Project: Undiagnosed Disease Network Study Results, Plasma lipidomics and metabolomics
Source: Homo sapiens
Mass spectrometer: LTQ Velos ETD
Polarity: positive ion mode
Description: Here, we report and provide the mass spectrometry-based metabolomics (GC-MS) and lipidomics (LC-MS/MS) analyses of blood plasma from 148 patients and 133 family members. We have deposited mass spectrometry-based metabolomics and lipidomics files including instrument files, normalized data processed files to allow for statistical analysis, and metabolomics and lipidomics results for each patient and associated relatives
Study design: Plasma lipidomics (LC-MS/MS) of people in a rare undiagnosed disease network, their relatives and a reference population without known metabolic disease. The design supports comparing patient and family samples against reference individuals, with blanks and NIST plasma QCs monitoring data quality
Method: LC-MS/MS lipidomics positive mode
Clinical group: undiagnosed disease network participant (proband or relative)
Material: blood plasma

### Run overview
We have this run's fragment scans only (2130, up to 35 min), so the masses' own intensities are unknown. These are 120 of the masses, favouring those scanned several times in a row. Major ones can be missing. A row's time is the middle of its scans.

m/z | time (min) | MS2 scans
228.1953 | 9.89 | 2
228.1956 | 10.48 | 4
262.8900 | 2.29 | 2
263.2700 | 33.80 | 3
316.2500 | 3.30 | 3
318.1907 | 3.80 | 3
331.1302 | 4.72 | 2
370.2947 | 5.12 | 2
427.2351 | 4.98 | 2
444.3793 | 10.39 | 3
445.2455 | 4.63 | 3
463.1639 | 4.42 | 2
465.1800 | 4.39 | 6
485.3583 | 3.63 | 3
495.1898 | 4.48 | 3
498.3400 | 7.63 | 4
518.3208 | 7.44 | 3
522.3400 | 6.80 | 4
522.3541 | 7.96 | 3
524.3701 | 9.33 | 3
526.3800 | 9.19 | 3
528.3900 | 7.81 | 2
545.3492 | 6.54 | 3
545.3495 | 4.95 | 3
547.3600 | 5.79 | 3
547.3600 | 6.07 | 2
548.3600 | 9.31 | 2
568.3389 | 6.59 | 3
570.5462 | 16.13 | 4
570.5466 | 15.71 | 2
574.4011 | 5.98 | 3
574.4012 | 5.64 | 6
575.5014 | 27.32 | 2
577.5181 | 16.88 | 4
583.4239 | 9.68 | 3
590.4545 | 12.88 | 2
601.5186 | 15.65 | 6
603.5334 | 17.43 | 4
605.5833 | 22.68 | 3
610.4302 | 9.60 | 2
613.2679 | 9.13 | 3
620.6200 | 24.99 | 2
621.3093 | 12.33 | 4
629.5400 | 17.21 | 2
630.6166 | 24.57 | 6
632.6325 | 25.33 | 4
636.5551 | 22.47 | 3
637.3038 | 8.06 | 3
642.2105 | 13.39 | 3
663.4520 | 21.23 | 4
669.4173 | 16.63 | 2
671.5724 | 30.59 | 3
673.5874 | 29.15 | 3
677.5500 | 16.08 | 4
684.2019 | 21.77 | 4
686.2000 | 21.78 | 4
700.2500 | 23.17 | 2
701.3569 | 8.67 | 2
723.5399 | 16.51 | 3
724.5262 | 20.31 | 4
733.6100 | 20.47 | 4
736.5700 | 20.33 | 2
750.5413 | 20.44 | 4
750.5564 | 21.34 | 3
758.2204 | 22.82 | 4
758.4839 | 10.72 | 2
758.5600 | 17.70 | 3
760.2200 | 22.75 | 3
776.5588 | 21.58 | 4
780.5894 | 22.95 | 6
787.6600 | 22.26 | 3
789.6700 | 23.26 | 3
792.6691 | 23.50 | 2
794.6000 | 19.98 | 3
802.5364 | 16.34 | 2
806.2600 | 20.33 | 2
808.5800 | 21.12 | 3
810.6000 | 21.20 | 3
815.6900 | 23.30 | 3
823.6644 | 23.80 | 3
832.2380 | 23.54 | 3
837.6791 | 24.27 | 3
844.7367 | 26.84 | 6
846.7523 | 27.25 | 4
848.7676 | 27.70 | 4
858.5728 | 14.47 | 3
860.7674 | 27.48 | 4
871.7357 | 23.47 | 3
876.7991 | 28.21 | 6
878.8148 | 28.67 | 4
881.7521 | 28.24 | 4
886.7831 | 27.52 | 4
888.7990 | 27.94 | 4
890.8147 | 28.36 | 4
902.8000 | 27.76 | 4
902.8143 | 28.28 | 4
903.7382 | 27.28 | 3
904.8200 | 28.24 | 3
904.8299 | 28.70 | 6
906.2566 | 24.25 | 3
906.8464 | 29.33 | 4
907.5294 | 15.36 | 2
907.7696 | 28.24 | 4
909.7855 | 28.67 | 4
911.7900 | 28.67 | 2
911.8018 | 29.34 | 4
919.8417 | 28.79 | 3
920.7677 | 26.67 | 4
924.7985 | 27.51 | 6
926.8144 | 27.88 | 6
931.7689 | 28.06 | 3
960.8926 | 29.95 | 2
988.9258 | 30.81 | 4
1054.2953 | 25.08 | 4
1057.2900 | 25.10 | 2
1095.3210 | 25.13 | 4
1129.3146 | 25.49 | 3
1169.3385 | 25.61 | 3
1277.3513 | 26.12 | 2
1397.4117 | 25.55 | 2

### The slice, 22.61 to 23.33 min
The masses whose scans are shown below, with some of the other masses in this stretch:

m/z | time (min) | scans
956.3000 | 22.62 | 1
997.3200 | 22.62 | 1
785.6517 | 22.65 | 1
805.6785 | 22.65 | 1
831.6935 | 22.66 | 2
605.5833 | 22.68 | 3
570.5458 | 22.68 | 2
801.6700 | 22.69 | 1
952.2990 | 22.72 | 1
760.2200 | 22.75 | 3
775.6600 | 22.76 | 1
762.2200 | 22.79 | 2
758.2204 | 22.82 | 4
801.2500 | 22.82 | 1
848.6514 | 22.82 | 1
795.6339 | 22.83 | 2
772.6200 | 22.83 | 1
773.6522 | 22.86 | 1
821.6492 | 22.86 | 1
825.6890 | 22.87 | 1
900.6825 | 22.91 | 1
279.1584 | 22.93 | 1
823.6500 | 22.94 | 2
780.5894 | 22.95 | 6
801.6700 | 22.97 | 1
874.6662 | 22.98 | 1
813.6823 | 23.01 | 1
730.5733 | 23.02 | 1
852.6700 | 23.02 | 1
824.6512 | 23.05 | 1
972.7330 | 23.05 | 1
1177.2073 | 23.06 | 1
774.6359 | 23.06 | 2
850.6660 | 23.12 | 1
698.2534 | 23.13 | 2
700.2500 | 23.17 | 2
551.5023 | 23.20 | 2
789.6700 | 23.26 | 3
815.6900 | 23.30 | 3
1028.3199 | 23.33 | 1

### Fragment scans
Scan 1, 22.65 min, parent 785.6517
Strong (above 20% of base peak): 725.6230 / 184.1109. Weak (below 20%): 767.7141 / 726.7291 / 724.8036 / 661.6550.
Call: Ion formula probably C45H90N2O6P+. This scan alone may not settle the call.

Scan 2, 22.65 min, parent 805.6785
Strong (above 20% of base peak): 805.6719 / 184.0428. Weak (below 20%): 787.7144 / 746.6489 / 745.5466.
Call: Ion formula probably C45H94N2O7P+. This scan alone may not settle the call. Estimated probability 0.73.

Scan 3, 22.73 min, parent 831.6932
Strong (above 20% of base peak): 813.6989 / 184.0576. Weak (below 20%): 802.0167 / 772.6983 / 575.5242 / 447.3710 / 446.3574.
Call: Ion formula probably C47H96N2O7P+. This scan alone may not settle the call.

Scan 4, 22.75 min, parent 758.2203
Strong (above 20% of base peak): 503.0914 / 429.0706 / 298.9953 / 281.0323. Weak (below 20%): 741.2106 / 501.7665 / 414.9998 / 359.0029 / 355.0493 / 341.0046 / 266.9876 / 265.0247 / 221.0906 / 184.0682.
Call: Likely siloxane background ion. This scan alone may not settle the call. Estimated probability 0.93.

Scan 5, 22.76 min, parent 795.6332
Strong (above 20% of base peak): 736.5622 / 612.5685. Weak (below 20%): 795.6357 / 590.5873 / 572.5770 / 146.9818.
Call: Likely formula C44H89N2O6P ([M+Na]+, ion C44H89N2NaO6P+). Estimated probability 0.76.
Fragment ions:
  146.9818 = C2H5NaO4P+
  736.5622 = C41H80NNaO6P+ (C3H9N lost)
  795.6357 = C44H89N2NaO6P+ (precursor)

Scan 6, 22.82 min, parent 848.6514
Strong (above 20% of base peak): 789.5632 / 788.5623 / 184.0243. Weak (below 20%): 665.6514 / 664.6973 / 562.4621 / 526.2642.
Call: Composition C50H91NO7P+; not identified further. This scan alone may not settle the call.

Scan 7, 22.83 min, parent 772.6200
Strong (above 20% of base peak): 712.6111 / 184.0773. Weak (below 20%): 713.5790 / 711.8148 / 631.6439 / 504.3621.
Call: Ion formula probably C44H87NO7P+. This scan alone may not settle the call.

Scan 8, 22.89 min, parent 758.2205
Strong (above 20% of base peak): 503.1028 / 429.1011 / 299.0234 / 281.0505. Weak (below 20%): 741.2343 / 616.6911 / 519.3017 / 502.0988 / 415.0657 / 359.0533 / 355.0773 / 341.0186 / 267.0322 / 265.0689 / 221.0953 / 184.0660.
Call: Likely siloxane background ion. This scan alone may not settle the call. Estimated probability 0.93.

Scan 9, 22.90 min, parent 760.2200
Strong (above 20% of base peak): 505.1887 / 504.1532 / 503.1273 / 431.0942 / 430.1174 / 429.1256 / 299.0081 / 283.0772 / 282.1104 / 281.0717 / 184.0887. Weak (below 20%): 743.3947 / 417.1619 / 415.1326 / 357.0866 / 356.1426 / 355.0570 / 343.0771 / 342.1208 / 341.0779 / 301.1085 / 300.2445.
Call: Likely siloxane background ion. This scan alone may not settle the call. Estimated probability 0.93.

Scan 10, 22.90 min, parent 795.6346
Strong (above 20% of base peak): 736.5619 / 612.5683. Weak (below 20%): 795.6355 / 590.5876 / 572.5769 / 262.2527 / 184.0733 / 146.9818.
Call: Likely formula C44H89N2O6P ([M+Na]+, ion C44H89N2NaO6P+). Estimated probability 0.76.
Fragment ions:
  146.9818 = C2H5NaO4P+
  736.5619 = C41H80NNaO6P+ (C3H9N lost)
  795.6355 = C44H89N2NaO6P+ (precursor)

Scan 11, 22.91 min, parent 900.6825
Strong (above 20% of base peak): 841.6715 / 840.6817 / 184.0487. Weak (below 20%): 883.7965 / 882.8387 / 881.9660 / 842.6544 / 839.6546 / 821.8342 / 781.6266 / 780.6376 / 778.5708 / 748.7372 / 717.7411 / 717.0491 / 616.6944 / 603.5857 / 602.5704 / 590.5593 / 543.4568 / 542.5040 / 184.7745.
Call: Likely the lipid PC O-46:8 (C54H94NO7P, [M+H]+). This scan alone may not settle the call. Estimated probability 0.71.
Fragment ions:
  778.5708 = C45H81NO7P+
  841.6715 = C52H92NO5P+•

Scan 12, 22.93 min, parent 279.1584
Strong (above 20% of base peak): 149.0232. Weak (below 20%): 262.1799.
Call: Likely formula C16H22O4 ([M+H]+, ion C16H23O4+). Estimated probability 0.77. Likely class: Benzene and substituted derivatives.
Ranked candidates for C16H22O4 [M+H]+:
  27% Dibutyl phthalate, CCCCOC(=O)c1ccccc1C(=O)OCCCC
  6% Diisobutyl phthalate, CC(C)COC(=O)c1ccccc1C(=O)OCC(C)C
  5% Octyl hydrogen phthalate, CCCCCCCCOC(=O)c1ccccc1C(=O)O
  62% something else
Fragment ions:
  149.0232 = C8H5O3+

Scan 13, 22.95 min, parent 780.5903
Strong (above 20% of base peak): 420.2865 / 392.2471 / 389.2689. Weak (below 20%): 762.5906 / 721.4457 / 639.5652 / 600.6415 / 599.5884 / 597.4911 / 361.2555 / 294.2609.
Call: Likely formula C45H82NO7P ([M+H]+, ion C45H83NO7P+). This scan alone may not settle the call. Estimated probability 0.75.
Fragment ions:
  389.2689 = C24H37O4+
  392.2471 = C23H37O3P+•
  420.2865 = C21H43NO5P+

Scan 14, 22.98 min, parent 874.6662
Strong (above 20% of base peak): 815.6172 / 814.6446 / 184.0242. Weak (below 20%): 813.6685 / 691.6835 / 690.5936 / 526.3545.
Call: Likely formula C52H92NO7P ([M+H]+, ion C52H93NO7P+). Estimated probability 0.84. Likely class: Glycerophospholipids. This scan alone may not settle the call.
Fragment ions:
  814.6446 = C50H89NO5P+ (C2H4O2 lost)
  815.6172 = C49H86NO6P+•

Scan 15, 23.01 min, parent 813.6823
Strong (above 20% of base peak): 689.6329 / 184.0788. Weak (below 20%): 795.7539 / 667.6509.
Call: Ion formula probably C47H94N2O6P+. This scan alone may not settle the call. Much of the strong signal is not assigned to this ion.

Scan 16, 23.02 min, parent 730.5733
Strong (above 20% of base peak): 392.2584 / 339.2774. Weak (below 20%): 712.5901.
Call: Composition C41H81NO7P+; not identified further. This scan alone may not settle the call.

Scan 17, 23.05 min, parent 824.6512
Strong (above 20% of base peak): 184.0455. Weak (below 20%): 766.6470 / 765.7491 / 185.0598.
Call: Ion formula probably C48H91NO7P+. This scan alone may not settle the call.

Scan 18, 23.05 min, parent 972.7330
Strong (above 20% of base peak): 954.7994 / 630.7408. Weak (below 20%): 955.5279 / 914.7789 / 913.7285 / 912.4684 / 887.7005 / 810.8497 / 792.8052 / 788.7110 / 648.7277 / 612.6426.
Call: Ion formula probably C54H102NO13+. This scan alone may not settle the call. Much of the strong signal is not assigned to this ion.

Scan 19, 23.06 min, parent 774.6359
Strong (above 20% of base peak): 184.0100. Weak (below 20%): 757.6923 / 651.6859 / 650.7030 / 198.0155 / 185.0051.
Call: Ion formula probably C44H89NO7P+. This scan alone may not settle the call. Much of the strong signal is not assigned to this ion.

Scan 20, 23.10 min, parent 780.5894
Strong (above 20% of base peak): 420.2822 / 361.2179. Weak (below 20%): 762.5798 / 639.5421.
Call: Composition C45H83NO7P+; not identified further. This scan alone may not settle the call. Estimated probability 0.96.
Fragment ions:
  762.5798 = C45H81NO6P+ (H2O lost)

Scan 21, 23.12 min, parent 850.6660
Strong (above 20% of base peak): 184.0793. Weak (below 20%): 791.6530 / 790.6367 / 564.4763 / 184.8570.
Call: Ion formula probably C50H93NO7P+. This scan alone may not settle the call. Much of the strong signal is not assigned to this ion.

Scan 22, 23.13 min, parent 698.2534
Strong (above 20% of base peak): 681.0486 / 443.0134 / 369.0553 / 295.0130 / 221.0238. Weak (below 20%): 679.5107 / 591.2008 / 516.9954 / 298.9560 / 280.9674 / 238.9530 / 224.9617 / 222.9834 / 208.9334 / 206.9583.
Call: Likely siloxane background ion. This scan alone may not settle the call. Estimated probability 0.93.

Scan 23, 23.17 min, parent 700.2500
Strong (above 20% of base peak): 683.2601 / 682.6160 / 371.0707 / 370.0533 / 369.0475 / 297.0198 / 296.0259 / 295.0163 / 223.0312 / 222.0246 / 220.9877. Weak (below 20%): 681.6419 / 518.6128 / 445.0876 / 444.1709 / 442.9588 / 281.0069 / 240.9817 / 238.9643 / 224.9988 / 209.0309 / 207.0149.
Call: Likely siloxane background ion. This scan alone may not settle the call. Estimated probability 0.93.

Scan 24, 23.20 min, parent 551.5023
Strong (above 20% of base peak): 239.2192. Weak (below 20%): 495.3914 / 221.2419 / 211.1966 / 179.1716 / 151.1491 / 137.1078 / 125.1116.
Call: Composition C35H67O4+; not identified further. This scan alone may not settle the call.

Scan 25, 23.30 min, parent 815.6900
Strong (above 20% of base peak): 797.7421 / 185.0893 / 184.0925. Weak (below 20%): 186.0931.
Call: Ion formula probably C47H94N2O6P+. The selected precursor is its M+2 isotope peak.

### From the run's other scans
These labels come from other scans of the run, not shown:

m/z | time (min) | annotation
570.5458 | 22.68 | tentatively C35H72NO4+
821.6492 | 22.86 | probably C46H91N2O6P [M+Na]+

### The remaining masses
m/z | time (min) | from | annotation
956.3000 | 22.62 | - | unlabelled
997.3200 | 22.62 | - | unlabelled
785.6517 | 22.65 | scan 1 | tentatively C45H90N2O6P+
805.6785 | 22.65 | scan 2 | tentatively C45H94N2O7P+
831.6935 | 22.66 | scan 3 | tentatively C47H96N2O7P+
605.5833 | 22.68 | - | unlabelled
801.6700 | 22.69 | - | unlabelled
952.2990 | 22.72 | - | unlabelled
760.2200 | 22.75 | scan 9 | probably a siloxane background ion
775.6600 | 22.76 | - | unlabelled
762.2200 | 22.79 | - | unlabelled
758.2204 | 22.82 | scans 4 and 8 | probably a siloxane background ion
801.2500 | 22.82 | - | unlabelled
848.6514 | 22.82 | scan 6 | probably C50H91NO7P+
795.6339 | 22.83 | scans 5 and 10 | probably C44H89N2O6P [M+Na]+
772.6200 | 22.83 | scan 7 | tentatively C44H87NO7P+
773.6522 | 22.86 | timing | probably [M+H]+ of the molecule that gives 795.6339 (C44H89N2O6P)
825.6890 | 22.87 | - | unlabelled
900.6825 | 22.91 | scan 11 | likely PC O-46:8, C54H94NO7P [M+H]+
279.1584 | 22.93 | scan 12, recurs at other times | probably C16H22O4 [M+H]+ (perhaps background, or a peak's tail)
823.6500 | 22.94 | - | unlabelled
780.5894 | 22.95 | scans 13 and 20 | probably C45H82NO7P [M+H]+
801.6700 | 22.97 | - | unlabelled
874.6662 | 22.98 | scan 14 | probably C52H92NO7P [M+H]+
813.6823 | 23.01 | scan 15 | tentatively C47H94N2O6P+ (the spectrum may be mixed)
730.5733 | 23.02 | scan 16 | probably C41H81NO7P+
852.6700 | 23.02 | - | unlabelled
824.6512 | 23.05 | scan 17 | tentatively C48H91NO7P+
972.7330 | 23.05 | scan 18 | tentatively C54H102NO13+ (the spectrum may be mixed)
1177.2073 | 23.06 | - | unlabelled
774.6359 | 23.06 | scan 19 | tentatively C44H89NO7P+ (the spectrum may be mixed)
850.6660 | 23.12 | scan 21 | tentatively C50H93NO7P+ (the spectrum may be mixed)
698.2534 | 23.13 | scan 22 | probably a siloxane background ion
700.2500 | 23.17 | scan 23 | probably a siloxane background ion
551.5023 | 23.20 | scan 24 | probably C35H67O4+
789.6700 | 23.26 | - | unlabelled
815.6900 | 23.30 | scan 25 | perhaps an isotope peak of C47H94N2O6P+
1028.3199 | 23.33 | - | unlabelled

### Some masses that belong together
- At 22.83 min, 2 masses probably come from one molecule, C44H89N2O6P: 795.6339 [M+Na]+ and 773.6522 [M+H]+.